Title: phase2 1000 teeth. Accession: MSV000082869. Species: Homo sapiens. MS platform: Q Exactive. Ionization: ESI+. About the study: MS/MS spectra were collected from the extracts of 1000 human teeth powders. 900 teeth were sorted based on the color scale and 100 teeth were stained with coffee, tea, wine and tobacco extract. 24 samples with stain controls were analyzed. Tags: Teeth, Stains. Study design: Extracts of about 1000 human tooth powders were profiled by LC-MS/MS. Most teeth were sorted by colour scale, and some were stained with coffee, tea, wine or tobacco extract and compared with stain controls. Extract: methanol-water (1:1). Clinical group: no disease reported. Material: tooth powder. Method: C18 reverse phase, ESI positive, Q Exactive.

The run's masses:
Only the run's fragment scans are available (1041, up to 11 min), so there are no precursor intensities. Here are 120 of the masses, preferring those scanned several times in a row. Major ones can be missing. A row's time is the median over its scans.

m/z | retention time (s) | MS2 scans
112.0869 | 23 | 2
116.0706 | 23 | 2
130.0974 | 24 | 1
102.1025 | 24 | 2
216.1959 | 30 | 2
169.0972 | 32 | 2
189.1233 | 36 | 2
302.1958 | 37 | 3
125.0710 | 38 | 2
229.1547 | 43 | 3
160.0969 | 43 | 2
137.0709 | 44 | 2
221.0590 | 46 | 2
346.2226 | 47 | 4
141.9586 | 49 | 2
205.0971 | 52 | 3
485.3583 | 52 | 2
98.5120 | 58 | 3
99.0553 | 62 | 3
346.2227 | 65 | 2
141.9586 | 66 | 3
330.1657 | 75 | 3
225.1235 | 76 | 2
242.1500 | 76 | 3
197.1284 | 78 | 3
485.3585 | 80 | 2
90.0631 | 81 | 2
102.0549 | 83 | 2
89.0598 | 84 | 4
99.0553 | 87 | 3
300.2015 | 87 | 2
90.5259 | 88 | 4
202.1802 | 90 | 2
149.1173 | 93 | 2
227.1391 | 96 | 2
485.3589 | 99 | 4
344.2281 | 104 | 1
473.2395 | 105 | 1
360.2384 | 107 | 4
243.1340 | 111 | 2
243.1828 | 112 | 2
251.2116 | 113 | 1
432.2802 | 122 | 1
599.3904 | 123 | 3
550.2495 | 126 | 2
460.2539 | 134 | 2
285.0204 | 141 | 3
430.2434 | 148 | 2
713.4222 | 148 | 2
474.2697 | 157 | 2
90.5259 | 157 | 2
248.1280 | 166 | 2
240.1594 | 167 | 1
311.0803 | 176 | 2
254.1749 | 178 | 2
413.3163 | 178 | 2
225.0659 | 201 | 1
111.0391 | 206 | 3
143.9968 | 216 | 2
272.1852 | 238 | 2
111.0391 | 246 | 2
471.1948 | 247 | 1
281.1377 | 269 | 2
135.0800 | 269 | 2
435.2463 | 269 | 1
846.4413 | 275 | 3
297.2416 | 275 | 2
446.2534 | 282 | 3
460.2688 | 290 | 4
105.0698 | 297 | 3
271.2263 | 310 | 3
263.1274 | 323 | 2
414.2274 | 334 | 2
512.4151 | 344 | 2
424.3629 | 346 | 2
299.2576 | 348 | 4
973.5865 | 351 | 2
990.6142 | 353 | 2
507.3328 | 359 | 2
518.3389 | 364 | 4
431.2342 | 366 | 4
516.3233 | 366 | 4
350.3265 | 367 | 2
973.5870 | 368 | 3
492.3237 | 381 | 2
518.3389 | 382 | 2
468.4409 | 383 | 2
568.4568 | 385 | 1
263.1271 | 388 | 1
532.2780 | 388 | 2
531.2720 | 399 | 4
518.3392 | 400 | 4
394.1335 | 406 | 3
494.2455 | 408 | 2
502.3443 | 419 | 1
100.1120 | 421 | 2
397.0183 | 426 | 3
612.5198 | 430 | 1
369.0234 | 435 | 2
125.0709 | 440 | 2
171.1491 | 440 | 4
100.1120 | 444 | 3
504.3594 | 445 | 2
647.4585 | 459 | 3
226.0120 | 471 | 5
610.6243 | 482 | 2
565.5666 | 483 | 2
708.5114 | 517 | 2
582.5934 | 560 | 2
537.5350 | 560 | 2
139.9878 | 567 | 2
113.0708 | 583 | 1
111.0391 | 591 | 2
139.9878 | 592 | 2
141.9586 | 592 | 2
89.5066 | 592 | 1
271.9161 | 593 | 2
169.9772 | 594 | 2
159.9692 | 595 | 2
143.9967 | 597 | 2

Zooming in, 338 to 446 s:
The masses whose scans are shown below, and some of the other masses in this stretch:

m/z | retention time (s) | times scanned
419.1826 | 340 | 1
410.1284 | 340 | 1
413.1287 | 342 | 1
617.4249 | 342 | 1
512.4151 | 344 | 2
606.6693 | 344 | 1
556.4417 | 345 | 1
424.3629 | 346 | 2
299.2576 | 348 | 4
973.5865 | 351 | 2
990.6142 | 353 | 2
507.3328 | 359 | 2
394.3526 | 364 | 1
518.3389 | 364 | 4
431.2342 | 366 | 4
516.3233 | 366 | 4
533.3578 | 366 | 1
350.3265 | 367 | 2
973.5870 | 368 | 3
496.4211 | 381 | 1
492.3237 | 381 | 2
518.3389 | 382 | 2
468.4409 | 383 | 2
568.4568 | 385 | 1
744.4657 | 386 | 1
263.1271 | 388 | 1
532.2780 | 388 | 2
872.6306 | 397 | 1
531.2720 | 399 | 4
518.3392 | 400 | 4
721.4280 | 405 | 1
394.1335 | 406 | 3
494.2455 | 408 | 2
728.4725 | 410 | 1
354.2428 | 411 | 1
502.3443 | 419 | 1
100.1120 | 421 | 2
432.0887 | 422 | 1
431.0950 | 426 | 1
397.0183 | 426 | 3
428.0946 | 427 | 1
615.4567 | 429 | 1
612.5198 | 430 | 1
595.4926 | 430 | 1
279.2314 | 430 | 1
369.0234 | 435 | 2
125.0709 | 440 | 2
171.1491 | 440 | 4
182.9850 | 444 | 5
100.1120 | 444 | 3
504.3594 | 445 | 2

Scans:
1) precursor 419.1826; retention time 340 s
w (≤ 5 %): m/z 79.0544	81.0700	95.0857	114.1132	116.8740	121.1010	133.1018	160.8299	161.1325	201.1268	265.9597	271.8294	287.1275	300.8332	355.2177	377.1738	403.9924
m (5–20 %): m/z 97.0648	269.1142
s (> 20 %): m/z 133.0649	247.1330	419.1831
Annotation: Best ion formula, uncertain: C24H28NaO5+. Estimated probability 0.67.
Peak formulas, by exact mass:
  79.0544 = C6H7+
  97.0648 = C6H9O+
  133.0649 = C9H9O+
  247.1330 = C15H19O3+
  269.1142 = C15H18NaO3+
  419.1831 = C24H28NaO5+ (precursor)

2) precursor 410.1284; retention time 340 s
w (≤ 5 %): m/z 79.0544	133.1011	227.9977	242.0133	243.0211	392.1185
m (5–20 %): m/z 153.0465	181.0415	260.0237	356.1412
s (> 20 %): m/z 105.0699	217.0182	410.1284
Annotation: C21H26Cl2NO3+; most likely C21H25Cl2NO3 as [M+H]+. No structure assigned. Estimated probability 0.87.
Peak formulas, by exact mass:
  105.0699 = C8H9+
  153.0465 = C9H10Cl+
  181.0415 = C10H10ClO+
  217.0182 = C10H11Cl2O+
  260.0237 = C11H12Cl2NO2+
  356.1412 = C21H23ClNO2+
  410.1284 = C21H26Cl2NO3+ (precursor)

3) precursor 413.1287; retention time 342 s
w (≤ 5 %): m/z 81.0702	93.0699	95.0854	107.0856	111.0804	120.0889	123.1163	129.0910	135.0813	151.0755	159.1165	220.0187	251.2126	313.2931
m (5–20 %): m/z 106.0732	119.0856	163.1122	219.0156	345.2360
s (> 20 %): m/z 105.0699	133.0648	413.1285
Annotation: Fragments with one fitting formula: 163.1122 C11H15O+, 119.0856 C9H11+, 105.0699 C8H9+.

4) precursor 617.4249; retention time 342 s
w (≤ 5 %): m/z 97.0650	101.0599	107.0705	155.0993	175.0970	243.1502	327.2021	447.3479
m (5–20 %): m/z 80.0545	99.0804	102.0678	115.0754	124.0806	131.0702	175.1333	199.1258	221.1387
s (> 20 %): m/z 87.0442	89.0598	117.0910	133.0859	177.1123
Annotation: Tentatively Nonoxynol-9, CCCCCCCCCc1ccc(OCCOCCOCCOCCOCCOCCOCCOCCOCCO)cc1 or a related isomer (C33H60O10, [M+H]+). This ion alone may not settle the call. Estimated probability 0.51.
Peak formulas, by exact mass:
  87.0442 = C4H7O2+
  89.0598 = C4H9O2+
  99.0804 = C6H11O+
  115.0754 = C6H11O2+
  117.0910 = C6H13O2+
  131.0702 = C6H11O3+
  133.0859 = C6H13O3+
  175.1333 = C9H19O3+
  177.1123 = C8H17O4+
  221.1387 = C10H21O5+

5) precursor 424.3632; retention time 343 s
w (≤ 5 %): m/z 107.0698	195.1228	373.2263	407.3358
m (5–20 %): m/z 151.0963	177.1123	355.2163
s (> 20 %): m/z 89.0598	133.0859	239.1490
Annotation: Likely Laureth-5, CCCCCCCCCCCCOCCOCCOCCOCCOCCO or a close isomer (C22H46O6, [M+NH4]+). Estimated probability 0.77.
Peak formulas, by exact mass:
  151.0963 = C6H15O4+
  239.1490 = C10H23O6+
Candidates for C22H46O6 [M+NH4]+, with the chance of each:
  Laureth-5, CCCCCCCCCCCCOCCOCCOCCOCCOCCO (48%)
  CCCCCCCCCCC(C)OCCOCCOCCOCCOCCO (17%)
  CCCCCCCCCC(CC)OCCOCCOCCOCCOCCO (9%)
  CCCCCCCC(CCCC)OCCOCCOCCOCCOCCO (4%)
  something else (22%)

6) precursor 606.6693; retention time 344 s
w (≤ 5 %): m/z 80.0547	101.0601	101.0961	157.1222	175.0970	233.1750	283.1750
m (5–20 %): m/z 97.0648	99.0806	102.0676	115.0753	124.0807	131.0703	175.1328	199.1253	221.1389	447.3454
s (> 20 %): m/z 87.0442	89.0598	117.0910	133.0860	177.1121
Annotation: Fragments with one fitting formula: 133.0860 C6H13O3+, 131.0703 C6H11O3+, 117.0910 C6H13O2+, 99.0806 C6H11O+, 97.0648 C6H9O+, 89.0598 C4H9O2+, 87.0442 C4H7O2+. Commonly read as 133.0860 (polyethylene glycol unit), 89.0598 (polyethylene glycol unit), though other structures fit.

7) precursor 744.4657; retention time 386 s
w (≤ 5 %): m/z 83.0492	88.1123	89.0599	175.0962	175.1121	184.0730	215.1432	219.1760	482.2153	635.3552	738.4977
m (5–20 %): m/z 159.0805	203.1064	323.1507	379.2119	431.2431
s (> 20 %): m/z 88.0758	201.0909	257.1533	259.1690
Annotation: Ranked ion formulas (unconfirmed): C42H66NO10+, score 0.35; C40H67NNaO10+, score 0.15. Fragments with one fitting formula: 88.0758 C4H10NO+.

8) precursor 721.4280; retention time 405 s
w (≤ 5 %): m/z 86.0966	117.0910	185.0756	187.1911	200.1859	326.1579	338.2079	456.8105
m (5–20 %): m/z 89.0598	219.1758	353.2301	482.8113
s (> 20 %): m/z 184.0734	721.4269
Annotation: Fragments with one fitting formula: 117.0910 C6H13O2+, 89.0598 C4H9O2+, 86.0966 C5H12N+.

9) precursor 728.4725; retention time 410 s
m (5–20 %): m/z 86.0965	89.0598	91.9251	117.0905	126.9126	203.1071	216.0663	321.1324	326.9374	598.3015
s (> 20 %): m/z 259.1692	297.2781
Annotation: Ranked ion formulas (unconfirmed): C42H66NO9+, score 0.56. If right, neutral C42H65NO9, [M+H]+. Under C42H66NO9+: fragments: 321.1324 C17H21O6+, 297.2781 C19H37O2+, 259.1692 C17H23O2+, 216.0663 C12H10NO3+, 203.1071 C13H15O2+, 117.0905 C6H13O2+, 86.0965 C5H12N+.

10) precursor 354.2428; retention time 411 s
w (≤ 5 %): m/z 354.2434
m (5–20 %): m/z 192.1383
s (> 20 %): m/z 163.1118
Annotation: Ion formula C23H32NO2+; adduct and structure open. Estimated probability 0.96.
Peak formulas, by exact mass:
  163.1118 = C11H15O+
  192.1383 = C12H18NO+
  354.2434 = C23H32NO2+ (precursor)

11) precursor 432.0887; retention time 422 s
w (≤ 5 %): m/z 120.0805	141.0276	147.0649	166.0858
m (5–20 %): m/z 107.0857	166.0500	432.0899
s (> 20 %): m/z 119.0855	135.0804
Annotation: Ranked ion formulas (unconfirmed): C13H23NO13P+, score 0.51; C16H22N3O7S2+, score 0.39. If right, neutral C13H22NO13P, [M+H]+. Under C13H23NO13P+: peaks explained: 166.0500 C8H8NO3+, 135.0804 C9H11O+, 119.0855 C9H11+, 107.0857 C8H11+.

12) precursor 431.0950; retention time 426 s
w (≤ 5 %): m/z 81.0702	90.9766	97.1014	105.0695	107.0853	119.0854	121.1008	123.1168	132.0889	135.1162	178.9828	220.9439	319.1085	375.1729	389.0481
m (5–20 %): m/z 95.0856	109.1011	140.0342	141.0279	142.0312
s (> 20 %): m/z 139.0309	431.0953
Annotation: Best ion formula, uncertain: C19H20NaO10+. This scan alone may not settle the call.

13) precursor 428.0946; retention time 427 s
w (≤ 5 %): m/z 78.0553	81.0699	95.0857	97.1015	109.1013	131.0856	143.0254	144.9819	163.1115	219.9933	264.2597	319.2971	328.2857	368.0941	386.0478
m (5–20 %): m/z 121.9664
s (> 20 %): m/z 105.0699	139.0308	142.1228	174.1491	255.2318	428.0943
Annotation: Ranked ion formulas (unconfirmed): C14H23NO12P+, score 0.14. Fragments with one fitting formula: 174.1491 C9H20NO2+, 142.1228 C8H16NO+, 105.0699 C8H9+, 81.0699 C6H9+.

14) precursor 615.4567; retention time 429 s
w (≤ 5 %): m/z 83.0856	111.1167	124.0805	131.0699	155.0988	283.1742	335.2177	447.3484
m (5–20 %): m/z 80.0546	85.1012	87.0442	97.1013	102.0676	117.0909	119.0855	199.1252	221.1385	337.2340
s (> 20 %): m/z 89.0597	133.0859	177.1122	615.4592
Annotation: Best ion formula, uncertain: C36H64NaO6+. This scan alone may not settle the call. Estimated probability 0.81.
Peak formulas, by exact mass:
  83.0856 = C6H11+
  85.1012 = C6H13+
  87.0442 = C4H7O2+
  97.1013 = C7H13+
  117.0909 = C6H13O2+
  119.0855 = C9H11+
  337.2340 = C18H34NaO4+
  615.4592 = C36H64NaO6+ (precursor)

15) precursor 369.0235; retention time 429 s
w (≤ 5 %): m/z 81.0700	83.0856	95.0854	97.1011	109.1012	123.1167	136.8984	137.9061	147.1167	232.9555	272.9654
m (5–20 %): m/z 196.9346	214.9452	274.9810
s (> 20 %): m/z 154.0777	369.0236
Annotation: Reads as inorganic or metal-containing ion. Estimated probability 0.80.

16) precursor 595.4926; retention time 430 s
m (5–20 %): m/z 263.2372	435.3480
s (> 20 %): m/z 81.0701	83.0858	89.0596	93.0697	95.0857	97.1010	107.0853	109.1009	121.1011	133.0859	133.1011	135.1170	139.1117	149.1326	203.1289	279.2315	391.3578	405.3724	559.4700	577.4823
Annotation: C36H67O6+; most likely C36H66O6 as [M+H]+. No structure assigned. Estimated probability 0.79.
Peak formulas, by exact mass:
  81.0701 = C6H9+
  83.0858 = C6H11+
  93.0697 = C7H9+
  95.0857 = C7H11+
  97.1010 = C7H13+
  107.0853 = C8H11+
  109.1009 = C8H13+
  121.1011 = C9H13+
  133.1011 = C10H13+
  135.1170 = C10H15+
  139.1117 = C9H15O+
  149.1326 = C11H17+
  203.1289 = C10H19O4+
  263.2372 = C18H31O+
  279.2315 = C18H31O2+
  391.3578 = C26H47O2+
  405.3724 = C27H49O2+
  435.3480 = C27H47O4+
  559.4700 = C36H63O4+ (2 H2O lost)
  577.4823 = C36H65O5+ (H2O lost)

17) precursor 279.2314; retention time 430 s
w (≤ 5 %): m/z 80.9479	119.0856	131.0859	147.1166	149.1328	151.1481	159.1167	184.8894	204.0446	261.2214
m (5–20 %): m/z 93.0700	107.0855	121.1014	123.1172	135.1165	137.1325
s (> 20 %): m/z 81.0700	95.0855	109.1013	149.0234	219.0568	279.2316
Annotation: Ion formula C18H31O2+; adduct and structure open. Estimated probability 1.00.
Peak formulas, by exact mass:
  81.0700 = C6H9+
  93.0700 = C7H9+
  95.0855 = C7H11+
  107.0855 = C8H11+
  109.1013 = C8H13+
  121.1014 = C9H13+
  123.1172 = C9H15+
  135.1165 = C10H15+
  137.1325 = C10H17+
  261.2214 = C18H29O+ (H2O lost)
  279.2316 = C18H31O2+ (precursor)

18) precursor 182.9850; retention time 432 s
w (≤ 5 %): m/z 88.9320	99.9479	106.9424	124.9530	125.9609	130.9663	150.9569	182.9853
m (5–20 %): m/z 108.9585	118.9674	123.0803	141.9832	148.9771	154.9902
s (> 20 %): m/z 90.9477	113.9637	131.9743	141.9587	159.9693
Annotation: Reads as inorganic or metal-containing ion. Estimated probability 0.80.

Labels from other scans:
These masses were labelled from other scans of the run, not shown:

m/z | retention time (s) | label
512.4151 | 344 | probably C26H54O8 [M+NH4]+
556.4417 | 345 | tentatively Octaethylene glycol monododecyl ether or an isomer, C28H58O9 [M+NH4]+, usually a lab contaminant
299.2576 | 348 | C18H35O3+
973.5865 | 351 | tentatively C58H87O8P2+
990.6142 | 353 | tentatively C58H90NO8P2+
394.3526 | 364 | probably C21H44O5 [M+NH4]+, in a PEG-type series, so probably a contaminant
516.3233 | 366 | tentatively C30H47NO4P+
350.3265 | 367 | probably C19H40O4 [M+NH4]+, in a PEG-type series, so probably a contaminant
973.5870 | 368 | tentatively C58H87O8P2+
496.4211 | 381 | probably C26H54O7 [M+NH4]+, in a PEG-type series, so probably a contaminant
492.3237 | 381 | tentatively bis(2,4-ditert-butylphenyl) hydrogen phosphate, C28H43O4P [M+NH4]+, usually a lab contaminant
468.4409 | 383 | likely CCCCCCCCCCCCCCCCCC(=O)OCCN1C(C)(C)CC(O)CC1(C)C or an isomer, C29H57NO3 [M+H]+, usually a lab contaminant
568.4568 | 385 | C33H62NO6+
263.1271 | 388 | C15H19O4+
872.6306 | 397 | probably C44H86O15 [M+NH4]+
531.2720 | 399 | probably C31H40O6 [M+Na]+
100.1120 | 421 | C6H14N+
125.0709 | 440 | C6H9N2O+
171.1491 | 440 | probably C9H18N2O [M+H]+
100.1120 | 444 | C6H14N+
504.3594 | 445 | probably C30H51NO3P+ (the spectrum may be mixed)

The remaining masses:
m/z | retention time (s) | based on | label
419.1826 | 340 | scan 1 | tentatively C24H28NaO5+
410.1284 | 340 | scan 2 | probably C21H25Cl2NO3 [M+H]+
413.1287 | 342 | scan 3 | unassigned
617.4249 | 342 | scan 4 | tentatively Nonoxynol-9 or an isomer, C33H60O10 [M+H]+, usually a lab contaminant
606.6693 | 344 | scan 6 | unassigned
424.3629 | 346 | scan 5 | likely Laureth-5 or an isomer, C22H46O6 [M+NH4]+, usually a lab contaminant
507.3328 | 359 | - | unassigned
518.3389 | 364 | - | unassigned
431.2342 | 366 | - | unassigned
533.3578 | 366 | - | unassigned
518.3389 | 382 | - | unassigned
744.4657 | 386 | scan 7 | unassigned
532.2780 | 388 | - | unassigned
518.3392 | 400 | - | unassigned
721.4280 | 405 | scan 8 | unassigned
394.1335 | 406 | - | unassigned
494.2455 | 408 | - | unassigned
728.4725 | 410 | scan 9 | unassigned
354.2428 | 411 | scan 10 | C23H32NO2+
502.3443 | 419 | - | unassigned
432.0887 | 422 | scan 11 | unassigned
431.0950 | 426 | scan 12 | tentatively C19H20NaO10+
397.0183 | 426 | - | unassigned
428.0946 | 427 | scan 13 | unassigned
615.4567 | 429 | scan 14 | tentatively C36H64NaO6+
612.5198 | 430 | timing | probably [M+NH4]+ of the molecule that gives 595.4926 (C36H66O6)
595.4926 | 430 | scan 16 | probably C36H66O6 [M+H]+
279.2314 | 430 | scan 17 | C18H31O2+
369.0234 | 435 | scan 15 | probably an inorganic or metal-containing ion
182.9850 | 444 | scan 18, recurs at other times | probably an inorganic or metal-containing ion (perhaps background, or a peak's tail)

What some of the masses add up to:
- At 430 s, 2 masses probably come from one molecule, C36H66O6: 595.4926 [M+H]+ and 612.5198 [M+NH4]+.